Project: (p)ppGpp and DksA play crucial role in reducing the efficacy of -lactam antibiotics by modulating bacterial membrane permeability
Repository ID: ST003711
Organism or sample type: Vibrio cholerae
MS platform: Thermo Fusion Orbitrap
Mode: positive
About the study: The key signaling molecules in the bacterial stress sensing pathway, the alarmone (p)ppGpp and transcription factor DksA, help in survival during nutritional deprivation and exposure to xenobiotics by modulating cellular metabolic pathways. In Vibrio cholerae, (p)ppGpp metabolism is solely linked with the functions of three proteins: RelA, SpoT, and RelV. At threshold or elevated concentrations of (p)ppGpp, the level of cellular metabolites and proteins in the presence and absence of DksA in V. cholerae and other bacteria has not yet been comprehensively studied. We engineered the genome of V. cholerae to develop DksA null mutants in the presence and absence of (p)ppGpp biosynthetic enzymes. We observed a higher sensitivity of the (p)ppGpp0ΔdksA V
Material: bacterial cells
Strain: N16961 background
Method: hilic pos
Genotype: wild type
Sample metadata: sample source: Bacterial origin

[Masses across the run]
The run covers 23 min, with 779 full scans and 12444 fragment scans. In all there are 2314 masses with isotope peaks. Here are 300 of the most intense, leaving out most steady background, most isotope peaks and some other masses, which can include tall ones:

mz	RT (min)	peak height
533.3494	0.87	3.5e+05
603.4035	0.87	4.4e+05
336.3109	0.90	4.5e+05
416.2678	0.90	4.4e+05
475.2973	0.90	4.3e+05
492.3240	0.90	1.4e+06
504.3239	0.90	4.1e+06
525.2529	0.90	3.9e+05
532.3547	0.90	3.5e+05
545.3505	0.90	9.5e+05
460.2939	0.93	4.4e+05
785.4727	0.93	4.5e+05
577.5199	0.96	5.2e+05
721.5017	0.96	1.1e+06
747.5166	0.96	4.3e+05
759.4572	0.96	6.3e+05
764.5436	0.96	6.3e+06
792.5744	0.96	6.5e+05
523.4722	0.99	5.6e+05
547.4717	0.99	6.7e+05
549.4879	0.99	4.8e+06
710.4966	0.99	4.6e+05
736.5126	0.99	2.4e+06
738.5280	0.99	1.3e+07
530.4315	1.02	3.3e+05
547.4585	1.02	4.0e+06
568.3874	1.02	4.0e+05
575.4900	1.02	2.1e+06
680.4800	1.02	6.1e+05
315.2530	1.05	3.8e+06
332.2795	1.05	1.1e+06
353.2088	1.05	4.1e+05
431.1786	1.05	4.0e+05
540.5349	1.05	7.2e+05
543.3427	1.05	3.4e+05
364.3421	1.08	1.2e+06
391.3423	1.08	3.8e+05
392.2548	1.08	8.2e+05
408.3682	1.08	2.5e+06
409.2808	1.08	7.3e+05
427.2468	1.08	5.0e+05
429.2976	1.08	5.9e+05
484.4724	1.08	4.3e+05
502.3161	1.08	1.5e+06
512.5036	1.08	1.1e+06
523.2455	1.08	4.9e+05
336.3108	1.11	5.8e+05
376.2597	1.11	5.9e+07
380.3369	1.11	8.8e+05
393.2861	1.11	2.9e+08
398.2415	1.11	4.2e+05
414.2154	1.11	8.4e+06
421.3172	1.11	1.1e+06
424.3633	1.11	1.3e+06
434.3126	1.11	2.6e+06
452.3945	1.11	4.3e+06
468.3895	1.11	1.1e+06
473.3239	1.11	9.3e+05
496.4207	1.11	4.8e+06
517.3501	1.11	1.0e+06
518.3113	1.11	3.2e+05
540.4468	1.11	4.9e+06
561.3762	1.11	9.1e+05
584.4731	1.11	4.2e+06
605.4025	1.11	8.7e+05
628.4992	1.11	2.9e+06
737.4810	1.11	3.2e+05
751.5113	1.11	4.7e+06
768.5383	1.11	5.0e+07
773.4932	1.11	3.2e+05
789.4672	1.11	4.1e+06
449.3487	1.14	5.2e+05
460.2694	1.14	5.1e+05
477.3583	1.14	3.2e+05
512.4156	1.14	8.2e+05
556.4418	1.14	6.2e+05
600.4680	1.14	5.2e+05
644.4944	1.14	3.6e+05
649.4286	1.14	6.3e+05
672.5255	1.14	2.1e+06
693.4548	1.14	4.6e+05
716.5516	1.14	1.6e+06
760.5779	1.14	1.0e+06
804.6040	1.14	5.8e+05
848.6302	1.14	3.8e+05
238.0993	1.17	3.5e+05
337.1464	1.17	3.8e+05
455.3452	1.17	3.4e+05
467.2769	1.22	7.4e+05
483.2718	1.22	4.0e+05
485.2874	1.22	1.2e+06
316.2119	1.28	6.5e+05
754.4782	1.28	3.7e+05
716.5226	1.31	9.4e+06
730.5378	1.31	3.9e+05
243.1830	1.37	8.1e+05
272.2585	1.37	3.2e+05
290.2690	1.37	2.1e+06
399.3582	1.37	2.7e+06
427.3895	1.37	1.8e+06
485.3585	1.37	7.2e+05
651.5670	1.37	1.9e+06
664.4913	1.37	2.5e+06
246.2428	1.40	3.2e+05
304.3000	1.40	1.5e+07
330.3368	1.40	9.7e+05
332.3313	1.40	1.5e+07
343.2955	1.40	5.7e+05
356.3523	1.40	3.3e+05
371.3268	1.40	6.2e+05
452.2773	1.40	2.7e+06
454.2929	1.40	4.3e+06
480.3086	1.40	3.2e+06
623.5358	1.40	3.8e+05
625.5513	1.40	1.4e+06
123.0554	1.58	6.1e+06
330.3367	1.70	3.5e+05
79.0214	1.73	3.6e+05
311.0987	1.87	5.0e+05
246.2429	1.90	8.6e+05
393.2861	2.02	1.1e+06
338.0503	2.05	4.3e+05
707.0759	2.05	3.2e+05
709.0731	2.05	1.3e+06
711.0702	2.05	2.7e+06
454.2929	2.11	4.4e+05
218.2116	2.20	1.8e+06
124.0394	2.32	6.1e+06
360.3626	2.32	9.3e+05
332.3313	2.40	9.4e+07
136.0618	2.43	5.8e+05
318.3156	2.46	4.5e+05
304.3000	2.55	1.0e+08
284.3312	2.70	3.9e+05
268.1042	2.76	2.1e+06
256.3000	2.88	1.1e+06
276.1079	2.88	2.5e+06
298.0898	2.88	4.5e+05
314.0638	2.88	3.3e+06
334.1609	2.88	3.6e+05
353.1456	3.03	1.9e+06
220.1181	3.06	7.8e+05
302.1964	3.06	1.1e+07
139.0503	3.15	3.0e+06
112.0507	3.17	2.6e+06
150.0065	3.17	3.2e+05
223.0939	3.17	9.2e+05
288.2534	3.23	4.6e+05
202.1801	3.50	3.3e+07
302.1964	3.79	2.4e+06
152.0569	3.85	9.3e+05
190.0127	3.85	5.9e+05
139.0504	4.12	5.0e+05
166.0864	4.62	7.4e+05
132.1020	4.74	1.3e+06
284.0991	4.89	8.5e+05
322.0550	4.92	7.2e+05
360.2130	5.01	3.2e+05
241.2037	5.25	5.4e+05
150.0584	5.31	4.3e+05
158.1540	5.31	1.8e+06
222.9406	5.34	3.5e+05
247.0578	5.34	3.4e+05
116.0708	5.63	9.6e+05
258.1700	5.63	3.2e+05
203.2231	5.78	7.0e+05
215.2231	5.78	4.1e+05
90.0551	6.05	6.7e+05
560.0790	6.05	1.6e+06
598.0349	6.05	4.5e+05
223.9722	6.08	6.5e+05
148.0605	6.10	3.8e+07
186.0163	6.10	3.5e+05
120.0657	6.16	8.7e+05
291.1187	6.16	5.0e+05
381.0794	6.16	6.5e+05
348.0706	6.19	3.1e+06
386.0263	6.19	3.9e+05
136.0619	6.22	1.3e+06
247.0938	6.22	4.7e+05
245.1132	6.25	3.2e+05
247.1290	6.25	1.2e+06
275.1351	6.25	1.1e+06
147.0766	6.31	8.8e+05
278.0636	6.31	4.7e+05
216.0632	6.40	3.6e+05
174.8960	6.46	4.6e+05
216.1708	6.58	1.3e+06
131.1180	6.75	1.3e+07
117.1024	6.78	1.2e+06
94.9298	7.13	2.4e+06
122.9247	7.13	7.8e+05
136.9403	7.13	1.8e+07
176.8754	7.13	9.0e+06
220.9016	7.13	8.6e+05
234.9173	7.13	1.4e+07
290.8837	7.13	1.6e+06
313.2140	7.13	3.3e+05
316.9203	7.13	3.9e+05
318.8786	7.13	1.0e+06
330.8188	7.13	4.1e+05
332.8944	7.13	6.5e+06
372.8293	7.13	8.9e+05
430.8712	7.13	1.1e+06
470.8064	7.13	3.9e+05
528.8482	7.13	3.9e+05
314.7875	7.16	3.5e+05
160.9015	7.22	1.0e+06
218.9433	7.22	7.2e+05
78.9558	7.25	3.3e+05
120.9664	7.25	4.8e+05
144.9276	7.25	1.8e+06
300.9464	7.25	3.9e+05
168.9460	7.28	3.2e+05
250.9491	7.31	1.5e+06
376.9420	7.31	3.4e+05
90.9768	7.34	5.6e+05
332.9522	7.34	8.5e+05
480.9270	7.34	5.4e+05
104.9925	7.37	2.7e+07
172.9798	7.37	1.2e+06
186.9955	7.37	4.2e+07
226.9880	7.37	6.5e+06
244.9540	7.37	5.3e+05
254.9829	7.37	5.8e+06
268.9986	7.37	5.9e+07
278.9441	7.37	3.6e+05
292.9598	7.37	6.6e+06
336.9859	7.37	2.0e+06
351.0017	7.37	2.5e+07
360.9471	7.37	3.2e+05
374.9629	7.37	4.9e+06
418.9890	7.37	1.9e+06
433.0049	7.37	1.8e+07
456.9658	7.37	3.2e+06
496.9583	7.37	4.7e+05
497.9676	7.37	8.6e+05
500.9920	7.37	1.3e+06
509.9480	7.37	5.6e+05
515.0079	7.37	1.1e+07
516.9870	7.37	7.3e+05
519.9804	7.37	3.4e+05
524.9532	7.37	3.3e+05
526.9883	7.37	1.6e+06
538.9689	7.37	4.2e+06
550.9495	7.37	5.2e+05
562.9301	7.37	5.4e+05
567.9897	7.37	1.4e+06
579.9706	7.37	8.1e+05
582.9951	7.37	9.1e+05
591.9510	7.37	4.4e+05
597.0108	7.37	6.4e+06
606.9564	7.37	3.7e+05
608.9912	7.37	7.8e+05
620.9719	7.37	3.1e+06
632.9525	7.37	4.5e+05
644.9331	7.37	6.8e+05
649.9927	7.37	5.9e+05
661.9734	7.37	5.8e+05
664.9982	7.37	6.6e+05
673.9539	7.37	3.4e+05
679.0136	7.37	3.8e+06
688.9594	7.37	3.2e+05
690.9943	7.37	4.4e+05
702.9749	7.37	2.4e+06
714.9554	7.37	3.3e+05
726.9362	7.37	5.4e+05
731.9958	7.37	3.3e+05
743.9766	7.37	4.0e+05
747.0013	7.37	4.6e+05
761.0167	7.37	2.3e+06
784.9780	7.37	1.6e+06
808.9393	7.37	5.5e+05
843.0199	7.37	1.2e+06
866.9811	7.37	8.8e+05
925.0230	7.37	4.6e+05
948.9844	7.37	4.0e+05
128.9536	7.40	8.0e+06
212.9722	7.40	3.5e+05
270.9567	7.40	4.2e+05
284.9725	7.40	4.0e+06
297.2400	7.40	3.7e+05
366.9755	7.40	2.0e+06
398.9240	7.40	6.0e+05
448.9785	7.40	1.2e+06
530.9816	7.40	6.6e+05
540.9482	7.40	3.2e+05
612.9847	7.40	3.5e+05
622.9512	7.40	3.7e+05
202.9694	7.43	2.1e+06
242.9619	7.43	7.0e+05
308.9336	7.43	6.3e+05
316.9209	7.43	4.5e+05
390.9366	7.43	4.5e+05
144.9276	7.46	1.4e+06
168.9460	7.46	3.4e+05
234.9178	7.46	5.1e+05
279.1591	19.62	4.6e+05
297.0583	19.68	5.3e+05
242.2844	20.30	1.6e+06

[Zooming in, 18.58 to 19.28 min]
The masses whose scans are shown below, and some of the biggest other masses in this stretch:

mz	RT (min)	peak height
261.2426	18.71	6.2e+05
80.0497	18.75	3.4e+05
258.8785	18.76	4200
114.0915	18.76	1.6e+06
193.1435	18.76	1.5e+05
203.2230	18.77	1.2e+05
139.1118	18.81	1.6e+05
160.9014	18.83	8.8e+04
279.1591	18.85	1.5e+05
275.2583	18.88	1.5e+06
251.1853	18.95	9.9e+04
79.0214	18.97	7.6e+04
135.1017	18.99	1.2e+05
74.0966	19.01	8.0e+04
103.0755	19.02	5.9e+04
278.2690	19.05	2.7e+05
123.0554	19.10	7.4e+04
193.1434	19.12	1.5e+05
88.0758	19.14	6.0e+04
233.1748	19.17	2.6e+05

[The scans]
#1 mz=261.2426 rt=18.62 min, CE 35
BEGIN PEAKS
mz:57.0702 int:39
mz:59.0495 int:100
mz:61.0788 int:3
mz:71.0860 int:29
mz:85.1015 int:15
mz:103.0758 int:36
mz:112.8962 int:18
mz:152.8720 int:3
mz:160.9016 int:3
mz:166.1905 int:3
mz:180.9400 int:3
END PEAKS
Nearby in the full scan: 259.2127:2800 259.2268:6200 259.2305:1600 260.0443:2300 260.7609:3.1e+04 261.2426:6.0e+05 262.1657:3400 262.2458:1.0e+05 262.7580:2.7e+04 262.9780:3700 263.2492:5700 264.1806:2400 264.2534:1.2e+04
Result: C15H33O3+; most likely C15H32O3 as [M+H]+. No structure assigned. (p = 0.97). Class: Organooxygen compounds.
Possible structures for C15H32O3 [M+H]+ (probability):
- 0.45 1-[2-(2-methoxyethoxy)ethoxy]decane, CCCCCCCCCCOCCOCCOC
- 0.55 not listed
Fragment ions:
- m/z 57.0702 C4H9+
- m/z 59.0495 C3H7O+
- m/z 71.0860 C5H11+
- m/z 85.1015 C6H13+
- m/z 103.0758 C5H11O2+

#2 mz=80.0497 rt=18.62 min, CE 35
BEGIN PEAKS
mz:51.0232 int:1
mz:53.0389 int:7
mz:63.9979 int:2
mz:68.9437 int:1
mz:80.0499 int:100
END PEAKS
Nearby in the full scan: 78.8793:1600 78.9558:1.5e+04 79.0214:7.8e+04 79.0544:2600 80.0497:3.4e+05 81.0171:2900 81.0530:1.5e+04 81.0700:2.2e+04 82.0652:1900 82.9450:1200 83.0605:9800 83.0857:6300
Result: Composition C5H6N+; not identified further. Possibly formed in the source. (p = 1.00).
Fragment ions:
- m/z 51.0232 C4H3+ (CH3N lost)
- m/z 53.0389 C4H5+ (HCN lost)
- m/z 80.0499 C5H6N+ (precursor)

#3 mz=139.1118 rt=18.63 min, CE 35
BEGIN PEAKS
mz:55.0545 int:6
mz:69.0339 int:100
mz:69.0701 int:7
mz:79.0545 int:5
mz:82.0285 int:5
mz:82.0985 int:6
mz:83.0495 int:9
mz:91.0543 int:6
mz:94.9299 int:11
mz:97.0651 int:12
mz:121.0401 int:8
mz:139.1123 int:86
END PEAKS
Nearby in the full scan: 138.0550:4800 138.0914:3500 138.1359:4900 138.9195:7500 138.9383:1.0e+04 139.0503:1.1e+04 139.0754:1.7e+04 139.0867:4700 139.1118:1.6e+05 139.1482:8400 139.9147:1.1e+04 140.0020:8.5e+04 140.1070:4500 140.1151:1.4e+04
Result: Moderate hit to Isophorone, CC1=CC(=O)CC(C)(C)C1; C9H14O as [M+H]+. The formula is firmer than the structure. (Organooxygen compounds).
Fragment ions:
- m/z 55.0545 C4H7+ (C5H8O lost)
- m/z 69.0339 C4H5O+ (C5H10 lost)
- m/z 79.0545 C6H7+ (C3H8O lost)
- m/z 83.0495 C5H7O+ (C4H8 lost)
- m/z 91.0543 C7H7+
- m/z 97.0651 C6H9O+ (C3H6 lost)
- m/z 139.1123 C9H15O+ (precursor)

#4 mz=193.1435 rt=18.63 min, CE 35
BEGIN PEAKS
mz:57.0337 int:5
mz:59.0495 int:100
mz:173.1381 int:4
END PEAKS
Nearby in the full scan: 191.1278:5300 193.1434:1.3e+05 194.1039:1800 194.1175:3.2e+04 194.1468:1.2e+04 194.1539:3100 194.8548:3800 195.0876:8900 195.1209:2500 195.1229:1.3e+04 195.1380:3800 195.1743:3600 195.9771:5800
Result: Composition C9H21O4+; not identified further. (p = 0.98).
Fragment ions:
- m/z 57.0337 C3H5O+
- m/z 59.0495 C3H7O+

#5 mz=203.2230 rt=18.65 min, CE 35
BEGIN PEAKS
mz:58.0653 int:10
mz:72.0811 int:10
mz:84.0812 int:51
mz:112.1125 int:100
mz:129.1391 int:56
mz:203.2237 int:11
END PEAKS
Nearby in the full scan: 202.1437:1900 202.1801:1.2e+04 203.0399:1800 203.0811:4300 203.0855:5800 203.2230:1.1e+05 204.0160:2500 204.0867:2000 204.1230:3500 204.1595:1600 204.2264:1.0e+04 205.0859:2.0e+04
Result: Neutral formula C10H26N4 ([M+H]+); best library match Spermine, SMILES NCCCNCCCCNCCCN. Compound class: Organonitrogen compounds.
Fragment ions:
- m/z 58.0653 C3H8N+
- m/z 72.0811 C4H10N+
- m/z 84.0812 C5H10N+
- m/z 129.1391 C7H17N2+ (C3H10N2 lost)
- m/z 203.2237 C10H27N4+ (precursor)

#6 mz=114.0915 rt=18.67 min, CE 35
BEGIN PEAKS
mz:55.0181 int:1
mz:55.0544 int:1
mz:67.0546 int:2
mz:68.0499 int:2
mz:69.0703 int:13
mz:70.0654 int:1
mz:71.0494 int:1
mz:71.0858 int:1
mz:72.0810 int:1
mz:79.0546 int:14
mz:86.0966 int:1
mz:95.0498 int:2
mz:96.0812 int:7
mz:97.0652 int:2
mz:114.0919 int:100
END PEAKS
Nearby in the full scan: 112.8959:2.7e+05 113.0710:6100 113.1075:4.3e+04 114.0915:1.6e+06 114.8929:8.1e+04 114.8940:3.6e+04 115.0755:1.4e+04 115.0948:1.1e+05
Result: Composition C6H12NO+; not identified further. (p = 1.00).
Fragment ions:
- m/z 55.0181 C3H3O+ (C3H9N lost)
- m/z 55.0544 C4H7+ (C2H5NO lost)
- m/z 67.0546 C5H7+ (CH5NO lost)
- m/z 68.0499 C4H6N+ (C2H6O lost)
- m/z 69.0703 C5H9+ (CH3NO lost)
- m/z 70.0654 C4H8N+ (C2H4O lost)
- m/z 71.0494 C4H7O+ (C2H5N lost)
- m/z 71.0858 C5H11+ (HNCO lost)
- m/z 72.0810 C4H10N+ (C2H2O lost)
- m/z 79.0546 C6H7+ (H2O + NH3 lost)
- m/z 86.0966 C5H12N+ (CO lost)
- m/z 96.0812 C6H10N+ (H2O lost)
- m/z 97.0652 C6H9O+ (NH3 lost)
- m/z 114.0919 C6H12NO+ (precursor)

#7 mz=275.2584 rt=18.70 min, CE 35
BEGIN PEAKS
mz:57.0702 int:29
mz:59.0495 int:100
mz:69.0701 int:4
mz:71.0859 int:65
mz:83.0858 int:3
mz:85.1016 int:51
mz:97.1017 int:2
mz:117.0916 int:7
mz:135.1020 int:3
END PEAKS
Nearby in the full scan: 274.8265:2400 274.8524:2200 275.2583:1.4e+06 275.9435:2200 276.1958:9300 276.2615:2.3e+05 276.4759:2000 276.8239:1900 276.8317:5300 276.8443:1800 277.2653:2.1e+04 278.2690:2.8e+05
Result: C16H35O3+; most likely C16H34O3 as [M+H]+. No structure assigned. (p = 0.99).
Possible structures for C16H34O3 [M+H]+ (probability):
- 0.11 1-(1-decoxypropan-2-yloxy)propan-2-ol, CCCCCCCCCCOCC(C)OCC(C)O
- 0.08 CC(C)CCCC(C)CCOCC(C)OCC(C)O (in silico)
- 0.81 not listed
Fragment ions:
- m/z 57.0702 C4H9+
- m/z 59.0495 C3H7O+
- m/z 69.0701 C5H9+
- m/z 71.0859 C5H11+
- m/z 85.1016 C6H13+
- m/z 117.0916 C6H13O2+

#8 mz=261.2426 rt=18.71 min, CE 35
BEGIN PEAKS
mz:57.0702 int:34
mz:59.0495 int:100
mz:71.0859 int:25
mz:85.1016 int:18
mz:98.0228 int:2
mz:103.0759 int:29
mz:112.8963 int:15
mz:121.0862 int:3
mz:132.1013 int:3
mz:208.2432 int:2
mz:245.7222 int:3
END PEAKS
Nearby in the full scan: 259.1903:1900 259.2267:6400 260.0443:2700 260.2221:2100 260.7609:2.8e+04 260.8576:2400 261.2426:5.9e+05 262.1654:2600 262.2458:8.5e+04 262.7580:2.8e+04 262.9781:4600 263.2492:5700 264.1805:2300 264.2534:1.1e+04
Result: C15H33O3+; most likely C15H32O3 as [M+H]+. No structure assigned. (p = 0.97). Class: Organooxygen compounds.
Possible structures for C15H32O3 [M+H]+ (probability):
- 0.45 1-[2-(2-methoxyethoxy)ethoxy]decane, CCCCCCCCCCOCCOCCOC
- 0.55 not listed
Fragment ions:
- m/z 57.0702 C4H9+
- m/z 59.0495 C3H7O+
- m/z 71.0859 C5H11+
- m/z 85.1016 C6H13+
- m/z 103.0759 C5H11O2+

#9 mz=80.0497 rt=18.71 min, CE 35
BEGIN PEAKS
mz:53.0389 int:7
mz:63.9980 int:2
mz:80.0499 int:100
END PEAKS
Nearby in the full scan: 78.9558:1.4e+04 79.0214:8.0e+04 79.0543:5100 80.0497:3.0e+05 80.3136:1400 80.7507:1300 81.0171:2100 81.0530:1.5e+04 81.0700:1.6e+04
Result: Composition C5H6N+; not identified further. Possibly formed in the source. (p = 1.00).
Fragment ions:
- m/z 53.0389 C4H5+ (HCN lost)
- m/z 80.0499 C5H6N+ (precursor)

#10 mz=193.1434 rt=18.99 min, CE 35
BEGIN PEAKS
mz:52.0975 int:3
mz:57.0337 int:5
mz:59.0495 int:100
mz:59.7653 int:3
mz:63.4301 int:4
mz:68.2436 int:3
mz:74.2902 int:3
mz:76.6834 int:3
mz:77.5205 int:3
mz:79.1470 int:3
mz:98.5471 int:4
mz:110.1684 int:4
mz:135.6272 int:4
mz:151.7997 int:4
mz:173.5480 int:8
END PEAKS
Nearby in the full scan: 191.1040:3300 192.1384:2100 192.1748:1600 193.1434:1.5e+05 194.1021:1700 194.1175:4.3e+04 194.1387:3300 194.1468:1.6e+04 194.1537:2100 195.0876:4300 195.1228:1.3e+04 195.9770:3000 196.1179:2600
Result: C9H21O4+; most likely C9H20O4 as [M+H]+. No structure assigned. (p = 0.97). Class: Organooxygen compounds.
Possible structures for C9H20O4 [M+H]+ (probability):
- 0.19 2-[2-(2-hydroxypropoxy)propoxy]propan-1-ol, CC(O)COC(C)COC(C)CO
- 0.10 1-[2-(2-hydroxypropoxy)propoxy]propan-2-ol, CC(O)COCC(C)OCC(C)O
- 0.07 3-[3-(3-hydroxypropoxy)propoxy]propan-1-ol, OCCCOCCCOCCCO
- 0.64 not listed
Fragment ions:
- m/z 57.0337 C3H5O+
- m/z 59.0495 C3H7O+

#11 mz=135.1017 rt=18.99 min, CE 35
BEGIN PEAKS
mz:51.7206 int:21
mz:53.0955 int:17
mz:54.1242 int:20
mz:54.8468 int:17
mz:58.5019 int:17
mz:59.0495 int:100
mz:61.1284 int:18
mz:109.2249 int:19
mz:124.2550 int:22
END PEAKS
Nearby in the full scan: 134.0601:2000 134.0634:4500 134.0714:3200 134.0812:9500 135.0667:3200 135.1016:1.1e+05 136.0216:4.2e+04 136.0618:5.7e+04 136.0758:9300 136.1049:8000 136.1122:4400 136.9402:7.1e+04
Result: Composition C6H15O3+; not identified further. A better scan would help confirm this. Some main peaks are unassigned, so the spectrum may be mixed.

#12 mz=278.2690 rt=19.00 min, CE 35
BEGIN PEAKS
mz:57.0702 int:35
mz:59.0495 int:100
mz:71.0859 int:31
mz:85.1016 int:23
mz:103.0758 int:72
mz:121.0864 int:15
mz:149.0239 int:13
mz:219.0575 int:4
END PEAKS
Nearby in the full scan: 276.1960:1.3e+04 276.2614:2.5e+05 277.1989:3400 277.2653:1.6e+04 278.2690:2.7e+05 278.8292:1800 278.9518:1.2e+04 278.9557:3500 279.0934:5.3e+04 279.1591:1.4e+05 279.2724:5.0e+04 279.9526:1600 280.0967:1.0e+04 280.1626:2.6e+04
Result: [M+NH4]+ of C15H32O3; a weak lead is 1-[2-(2-methoxyethoxy)ethoxy]decane, CCCCCCCCCCOCCOCCOC or something close to it. (p = 0.52). Class: Organooxygen compounds.
Fragment ions:
- m/z 57.0702 C4H9+
- m/z 59.0495 C3H7O+
- m/z 71.0859 C5H11+
- m/z 85.1016 C6H13+
- m/z 103.0758 C5H11O2+
- m/z 121.0864 C5H13O3+

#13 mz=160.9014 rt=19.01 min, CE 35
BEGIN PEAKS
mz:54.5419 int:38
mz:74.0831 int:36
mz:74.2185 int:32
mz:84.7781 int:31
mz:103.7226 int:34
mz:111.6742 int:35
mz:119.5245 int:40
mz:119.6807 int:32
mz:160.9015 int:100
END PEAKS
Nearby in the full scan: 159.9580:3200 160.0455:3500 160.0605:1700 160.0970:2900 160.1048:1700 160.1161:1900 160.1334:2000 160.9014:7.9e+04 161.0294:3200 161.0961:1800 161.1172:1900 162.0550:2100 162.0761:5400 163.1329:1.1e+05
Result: Reads as inorganic or metal-containing ion. A better scan would help confirm this. (p = 0.78)

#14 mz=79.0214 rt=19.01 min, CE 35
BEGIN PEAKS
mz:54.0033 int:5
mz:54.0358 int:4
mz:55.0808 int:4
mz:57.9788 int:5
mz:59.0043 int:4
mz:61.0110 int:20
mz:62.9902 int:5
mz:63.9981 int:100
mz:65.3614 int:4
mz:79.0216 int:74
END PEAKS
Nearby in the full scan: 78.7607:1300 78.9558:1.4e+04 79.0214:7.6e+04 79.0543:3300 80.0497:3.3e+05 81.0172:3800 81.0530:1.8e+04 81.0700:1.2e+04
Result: Likely Dimethyl sulfoxide, C[S+](C)[O-] or a close isomer (C2H6OS, [M+H]+). (p = 0.76).
Possible structures for C2H6OS [M+H]+ (probability):
- 0.38 Dimethyl sulfoxide, C[S+](C)[O-]
- 0.62 not listed
Fragment ions:
- m/z 61.0110 C2H5S+ (H2O lost)
- m/z 62.9902 CH3OS+ (CH4 lost)
- m/z 79.0216 C2H7OS+ (precursor)

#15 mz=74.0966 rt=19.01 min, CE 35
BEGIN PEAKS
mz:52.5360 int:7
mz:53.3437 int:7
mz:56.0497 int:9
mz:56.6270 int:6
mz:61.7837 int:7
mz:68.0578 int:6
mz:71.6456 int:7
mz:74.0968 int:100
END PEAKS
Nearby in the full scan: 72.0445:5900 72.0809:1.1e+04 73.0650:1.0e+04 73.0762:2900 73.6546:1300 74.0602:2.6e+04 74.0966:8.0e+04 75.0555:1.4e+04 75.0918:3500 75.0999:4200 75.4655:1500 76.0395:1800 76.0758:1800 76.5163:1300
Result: Composition C4H12N+; not identified further. A better scan would help confirm this.

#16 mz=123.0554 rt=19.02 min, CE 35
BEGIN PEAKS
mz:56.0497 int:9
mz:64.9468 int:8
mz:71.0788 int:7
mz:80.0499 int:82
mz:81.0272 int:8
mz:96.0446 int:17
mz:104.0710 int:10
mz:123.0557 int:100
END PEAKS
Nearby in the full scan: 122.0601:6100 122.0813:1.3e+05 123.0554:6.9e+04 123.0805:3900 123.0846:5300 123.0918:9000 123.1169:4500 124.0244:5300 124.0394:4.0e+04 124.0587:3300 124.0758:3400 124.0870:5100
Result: [M+H]+ of C6H6N2O; best candidate, uncertain: Nicotinamide, NC(=O)c1cccnc1. (p = 0.61).
Possible structures for C6H6N2O [M+H]+ (probability):
- 0.61 Nicotinamide, NC(=O)c1cccnc1
- 0.29 Isonicotinamide, NC(=O)c1ccncc1
- 0.10 not listed
Fragment ions:
- m/z 56.0497 C3H6N+ (C3HNO lost)
- m/z 80.0499 C5H6N+ (HNCO lost)
- m/z 96.0446 C5H6NO+ (HCN lost)
- m/z 123.0557 C6H7N2O+ (precursor)

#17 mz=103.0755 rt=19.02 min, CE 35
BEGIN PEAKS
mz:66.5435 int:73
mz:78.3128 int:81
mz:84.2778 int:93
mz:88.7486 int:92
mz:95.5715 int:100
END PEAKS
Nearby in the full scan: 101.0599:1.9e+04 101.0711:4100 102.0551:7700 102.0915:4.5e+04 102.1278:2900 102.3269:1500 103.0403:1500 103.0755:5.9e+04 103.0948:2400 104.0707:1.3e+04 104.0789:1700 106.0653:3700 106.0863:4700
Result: Composition C5H11O2+; not identified further. A better scan would help confirm this. Some main peaks are unassigned, so the spectrum may be mixed.

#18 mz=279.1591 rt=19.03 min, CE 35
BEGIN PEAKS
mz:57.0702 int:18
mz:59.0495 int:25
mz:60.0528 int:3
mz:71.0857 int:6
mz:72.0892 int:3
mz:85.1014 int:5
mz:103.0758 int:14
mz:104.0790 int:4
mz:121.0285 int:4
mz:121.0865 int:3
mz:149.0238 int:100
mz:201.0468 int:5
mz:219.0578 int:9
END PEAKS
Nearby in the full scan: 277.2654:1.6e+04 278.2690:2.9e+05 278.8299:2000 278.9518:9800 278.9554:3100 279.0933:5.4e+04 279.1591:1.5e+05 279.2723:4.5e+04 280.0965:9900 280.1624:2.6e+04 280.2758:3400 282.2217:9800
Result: C16H23O4+; most likely C16H22O4 as [M+H]+. No structure assigned. (p = 0.81). Class: Benzene and substituted derivatives.
Fragment ions:
- m/z 57.0702 C4H9+
- m/z 59.0495 C3H7O+
- m/z 71.0857 C5H11+
- m/z 85.1014 C6H13+
- m/z 103.0758 C5H11O2+
- m/z 149.0238 C8H5O3+

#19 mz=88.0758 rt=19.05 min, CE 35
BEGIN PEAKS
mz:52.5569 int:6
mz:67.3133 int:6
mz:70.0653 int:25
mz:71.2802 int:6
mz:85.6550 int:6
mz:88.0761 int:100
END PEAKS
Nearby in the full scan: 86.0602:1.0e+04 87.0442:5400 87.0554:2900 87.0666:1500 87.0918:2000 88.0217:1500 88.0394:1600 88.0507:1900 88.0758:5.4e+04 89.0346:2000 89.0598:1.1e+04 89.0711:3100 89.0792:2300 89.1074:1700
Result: C4H10NO+; most likely C4H9NO as [M+H]+. No structure assigned. A better scan would help confirm this. (p = 0.90).
Possible structures for C4H9NO [M+H]+ (probability):
- 0.14 Isobutyramide, CC(C)C(N)=O
- 0.04 2-(1-Aziridinyl)ethanol, OCCN1CC1
- 0.03 pyrrolidin-3-ol, OC1CCNC1
- 0.79 not listed
Fragment ions:
- m/z 70.0653 C4H8N+ (H2O lost)
- m/z 88.0761 C4H10NO+ (precursor)

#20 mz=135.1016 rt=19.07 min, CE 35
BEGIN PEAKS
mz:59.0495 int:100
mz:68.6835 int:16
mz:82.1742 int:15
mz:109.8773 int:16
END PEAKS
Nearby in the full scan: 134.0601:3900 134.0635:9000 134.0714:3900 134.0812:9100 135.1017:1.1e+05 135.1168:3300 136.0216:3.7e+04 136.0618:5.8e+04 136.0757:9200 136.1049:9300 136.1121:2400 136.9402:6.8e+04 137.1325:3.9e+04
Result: C6H15O3+; most likely C6H14O3 as [M+H]+. No structure assigned. A better scan would help confirm this. (p = 0.78).
Possible structures for C6H14O3 [M+H]+ (probability):
- 0.31 1,2,6-Hexanetriol, OCCCCC(O)CO
- 0.14 Diglyme, COCCOCCOC
- 0.07 poly(propylene glycol) macromolecule, CC(O)COC(C)CO
- 0.48 not listed
Fragment ions:
- m/z 59.0495 C3H7O+ (C3H8O2 lost)

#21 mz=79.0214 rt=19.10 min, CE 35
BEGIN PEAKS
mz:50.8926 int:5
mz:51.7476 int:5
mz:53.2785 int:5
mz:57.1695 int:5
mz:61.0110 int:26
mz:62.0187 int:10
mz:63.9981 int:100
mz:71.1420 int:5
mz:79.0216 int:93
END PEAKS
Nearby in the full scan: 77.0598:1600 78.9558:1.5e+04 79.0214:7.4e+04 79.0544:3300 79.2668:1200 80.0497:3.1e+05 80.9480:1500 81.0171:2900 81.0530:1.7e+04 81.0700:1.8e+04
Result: [M+H]+ of C2H6OS; best candidate, uncertain: Dimethyl sulfoxide, C[S+](C)[O-]. (p = 0.69).
Possible structures for C2H6OS [M+H]+ (probability):
- 0.69 Dimethyl sulfoxide, C[S+](C)[O-]
- 0.31 not listed
Fragment ions:
- m/z 61.0110 C2H5S+ (H2O lost)
- m/z 79.0216 C2H7OS+ (precursor)

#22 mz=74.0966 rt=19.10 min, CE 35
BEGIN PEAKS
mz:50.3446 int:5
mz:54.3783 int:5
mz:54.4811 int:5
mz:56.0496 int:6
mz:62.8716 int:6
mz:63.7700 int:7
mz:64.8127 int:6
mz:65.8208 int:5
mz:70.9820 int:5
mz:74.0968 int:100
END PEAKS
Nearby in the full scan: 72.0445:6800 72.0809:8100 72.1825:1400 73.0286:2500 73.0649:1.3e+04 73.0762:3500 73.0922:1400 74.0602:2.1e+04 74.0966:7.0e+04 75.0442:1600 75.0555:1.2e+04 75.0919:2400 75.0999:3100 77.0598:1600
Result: Composition C4H12N+; not identified further. A better scan would help confirm this.

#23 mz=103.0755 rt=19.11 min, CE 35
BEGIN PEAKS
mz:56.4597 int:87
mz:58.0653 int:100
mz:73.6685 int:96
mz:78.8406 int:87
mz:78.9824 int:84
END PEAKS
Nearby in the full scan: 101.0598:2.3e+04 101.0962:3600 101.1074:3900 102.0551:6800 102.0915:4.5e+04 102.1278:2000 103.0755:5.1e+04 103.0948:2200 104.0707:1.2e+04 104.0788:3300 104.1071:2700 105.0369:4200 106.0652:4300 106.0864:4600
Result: Composition C5H11O2+; not identified further. A better scan would help confirm this. Some main peaks are unassigned, so the spectrum may be mixed.

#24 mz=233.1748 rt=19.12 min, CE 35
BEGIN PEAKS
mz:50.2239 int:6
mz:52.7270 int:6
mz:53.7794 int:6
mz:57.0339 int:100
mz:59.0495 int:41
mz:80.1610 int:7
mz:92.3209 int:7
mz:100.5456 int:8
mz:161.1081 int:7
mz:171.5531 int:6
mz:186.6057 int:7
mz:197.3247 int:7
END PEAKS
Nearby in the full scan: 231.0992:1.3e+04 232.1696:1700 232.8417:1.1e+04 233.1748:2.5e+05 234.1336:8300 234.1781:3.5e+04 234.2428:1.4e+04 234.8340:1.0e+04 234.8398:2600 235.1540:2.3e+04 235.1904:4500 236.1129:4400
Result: Composition C12H25O4+; not identified further. (p = 0.97).
Fragment ions:
- m/z 57.0339 C3H5O+
- m/z 59.0495 C3H7O+

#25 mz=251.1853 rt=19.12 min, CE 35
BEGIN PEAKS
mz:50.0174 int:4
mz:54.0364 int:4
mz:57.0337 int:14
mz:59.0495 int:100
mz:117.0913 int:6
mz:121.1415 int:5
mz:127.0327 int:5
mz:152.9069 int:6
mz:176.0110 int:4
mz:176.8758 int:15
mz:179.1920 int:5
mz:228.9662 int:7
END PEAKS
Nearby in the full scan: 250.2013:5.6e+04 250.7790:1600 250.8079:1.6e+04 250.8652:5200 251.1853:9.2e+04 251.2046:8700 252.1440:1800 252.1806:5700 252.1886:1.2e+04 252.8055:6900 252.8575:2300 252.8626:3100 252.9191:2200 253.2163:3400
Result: [M+H]+ of C12H26O5; best candidate, uncertain: Tetrapropylene glycol, CC(O)COC(C)COC(C)COC(C)CO. A better scan would help confirm this. (p = 0.65).
Possible structures for C12H26O5 [M+H]+ (probability):
- 0.65 Tetrapropylene glycol, CC(O)COC(C)COC(C)COC(C)CO
- 0.05 CC(O)COC(C)COCC(C)OCC(C)O
- 0.30 not listed
Fragment ions:
- m/z 57.0337 C3H5O+
- m/z 59.0495 C3H7O+
- m/z 117.0913 C6H13O2+

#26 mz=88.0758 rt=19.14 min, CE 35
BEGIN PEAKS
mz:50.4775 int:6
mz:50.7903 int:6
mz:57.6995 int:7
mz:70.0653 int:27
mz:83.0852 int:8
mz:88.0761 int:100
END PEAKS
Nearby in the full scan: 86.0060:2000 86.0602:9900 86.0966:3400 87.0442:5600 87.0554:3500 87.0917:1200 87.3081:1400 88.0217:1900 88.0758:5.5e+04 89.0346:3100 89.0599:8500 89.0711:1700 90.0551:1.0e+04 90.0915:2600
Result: C4H10NO+; most likely C4H9NO as [M+H]+. No structure assigned. A better scan would help confirm this. (p = 0.78).
Possible structures for C4H9NO [M+H]+ (probability):
- 0.29 2-(1-Aziridinyl)ethanol, OCCN1CC1
- 0.04 (1-methylaziridin-2-yl)methanol, CN1CC1CO
- 0.03 1-(methylamino)prop-2-en-1-ol, C=CC(O)NC
- 0.64 not listed
Fragment ions:
- m/z 70.0653 C4H8N+ (H2O lost)
- m/z 88.0761 C4H10NO+ (precursor)

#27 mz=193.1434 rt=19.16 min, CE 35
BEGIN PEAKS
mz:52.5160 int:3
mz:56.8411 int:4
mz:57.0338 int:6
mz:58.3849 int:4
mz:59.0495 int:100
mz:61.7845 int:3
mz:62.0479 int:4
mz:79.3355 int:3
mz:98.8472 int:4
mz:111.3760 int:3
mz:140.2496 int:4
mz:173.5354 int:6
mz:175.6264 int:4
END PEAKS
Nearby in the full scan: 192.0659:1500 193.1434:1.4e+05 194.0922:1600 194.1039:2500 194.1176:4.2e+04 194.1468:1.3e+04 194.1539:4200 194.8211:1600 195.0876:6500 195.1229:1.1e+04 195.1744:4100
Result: Composition C9H21O4+; not identified further. (p = 0.97).
Fragment ions:
- m/z 57.0338 C3H5O+
- m/z 59.0495 C3H7O+

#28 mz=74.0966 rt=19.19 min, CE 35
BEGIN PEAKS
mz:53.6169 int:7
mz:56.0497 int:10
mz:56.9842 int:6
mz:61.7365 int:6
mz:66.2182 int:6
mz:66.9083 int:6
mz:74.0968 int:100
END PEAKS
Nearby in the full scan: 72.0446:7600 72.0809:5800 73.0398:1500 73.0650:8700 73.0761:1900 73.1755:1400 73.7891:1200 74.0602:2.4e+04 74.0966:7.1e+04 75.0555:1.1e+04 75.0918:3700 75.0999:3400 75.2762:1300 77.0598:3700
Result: Best ion formula, uncertain: C4H12N+.

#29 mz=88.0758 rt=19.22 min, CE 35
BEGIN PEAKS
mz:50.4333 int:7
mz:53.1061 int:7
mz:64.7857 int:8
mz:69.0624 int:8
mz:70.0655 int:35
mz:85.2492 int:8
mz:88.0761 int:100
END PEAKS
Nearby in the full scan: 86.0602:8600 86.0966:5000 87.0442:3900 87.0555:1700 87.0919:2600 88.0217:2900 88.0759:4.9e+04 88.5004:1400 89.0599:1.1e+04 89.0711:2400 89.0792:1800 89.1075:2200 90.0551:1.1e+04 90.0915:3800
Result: Composition C4H10NO+; not identified further. A better scan would help confirm this.

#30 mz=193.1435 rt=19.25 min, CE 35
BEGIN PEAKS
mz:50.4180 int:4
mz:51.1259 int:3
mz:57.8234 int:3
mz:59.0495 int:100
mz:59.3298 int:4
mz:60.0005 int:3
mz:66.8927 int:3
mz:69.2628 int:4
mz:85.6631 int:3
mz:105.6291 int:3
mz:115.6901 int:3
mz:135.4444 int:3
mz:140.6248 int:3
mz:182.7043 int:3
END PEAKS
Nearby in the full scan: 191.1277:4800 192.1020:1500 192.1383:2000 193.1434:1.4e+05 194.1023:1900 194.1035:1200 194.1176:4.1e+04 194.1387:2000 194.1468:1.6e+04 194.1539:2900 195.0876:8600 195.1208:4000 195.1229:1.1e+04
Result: Composition C9H21O4+; not identified further. (p = 0.93).
Fragment ions:
- m/z 59.0495 C3H7O+

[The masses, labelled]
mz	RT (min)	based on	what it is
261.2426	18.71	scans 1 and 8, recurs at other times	probably C15H32O3 [M+H]+ (perhaps background, or a peak's tail)
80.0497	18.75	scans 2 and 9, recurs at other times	C5H6N+ (perhaps background, or a peak's tail)
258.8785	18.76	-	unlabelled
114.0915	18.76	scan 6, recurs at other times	C6H12NO+ (perhaps background, or a peak's tail)
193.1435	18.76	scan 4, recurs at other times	C9H21O4+ (perhaps background, or a peak's tail)
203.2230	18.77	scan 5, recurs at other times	putatively Spermine, C10H26N4 [M+H]+ (perhaps background, or a peak's tail)
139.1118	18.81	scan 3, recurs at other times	tentatively Isophorone or an isomer, C9H14O [M+H]+ (perhaps background, or a peak's tail)
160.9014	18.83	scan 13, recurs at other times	probably an inorganic or metal-containing ion (perhaps background, or a peak's tail)
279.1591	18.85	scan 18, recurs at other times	probably C16H22O4 [M+H]+ (perhaps background, or a peak's tail)
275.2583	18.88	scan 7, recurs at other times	probably C16H34O3 [M+H]+ (perhaps background, or a peak's tail)
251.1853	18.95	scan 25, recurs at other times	tentatively Tetrapropylene glycol, C12H26O5 [M+H]+, usually a lab contaminant (perhaps background, or a peak's tail)
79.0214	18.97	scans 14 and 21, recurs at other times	likely Dimethyl sulfoxide or an isomer, C2H6OS [M+H]+, usually a lab contaminant (perhaps background, or a peak's tail)
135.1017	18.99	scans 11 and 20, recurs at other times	probably C6H14O3 [M+H]+ (perhaps background, or a peak's tail)
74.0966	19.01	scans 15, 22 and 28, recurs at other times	probably C4H12N+ (perhaps background, or a peak's tail)
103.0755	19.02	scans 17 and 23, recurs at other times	probably C5H11O2+ (the spectrum may be mixed) (perhaps background, or a peak's tail)
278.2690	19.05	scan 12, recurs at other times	tentatively 1-[2-(2-methoxyethoxy)ethoxy]decane or an isomer, C15H32O3 [M+NH4]+, usually a lab contaminant (perhaps background, or a peak's tail)
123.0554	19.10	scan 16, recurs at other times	tentatively Nicotinamide, C6H6N2O [M+H]+ (perhaps background, or a peak's tail)
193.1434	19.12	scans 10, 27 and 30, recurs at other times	probably C9H20O4 [M+H]+ (perhaps background, or a peak's tail)
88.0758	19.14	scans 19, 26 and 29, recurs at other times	probably C4H9NO [M+H]+ (perhaps background, or a peak's tail)
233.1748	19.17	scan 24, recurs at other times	C12H25O4+ (perhaps background, or a peak's tail)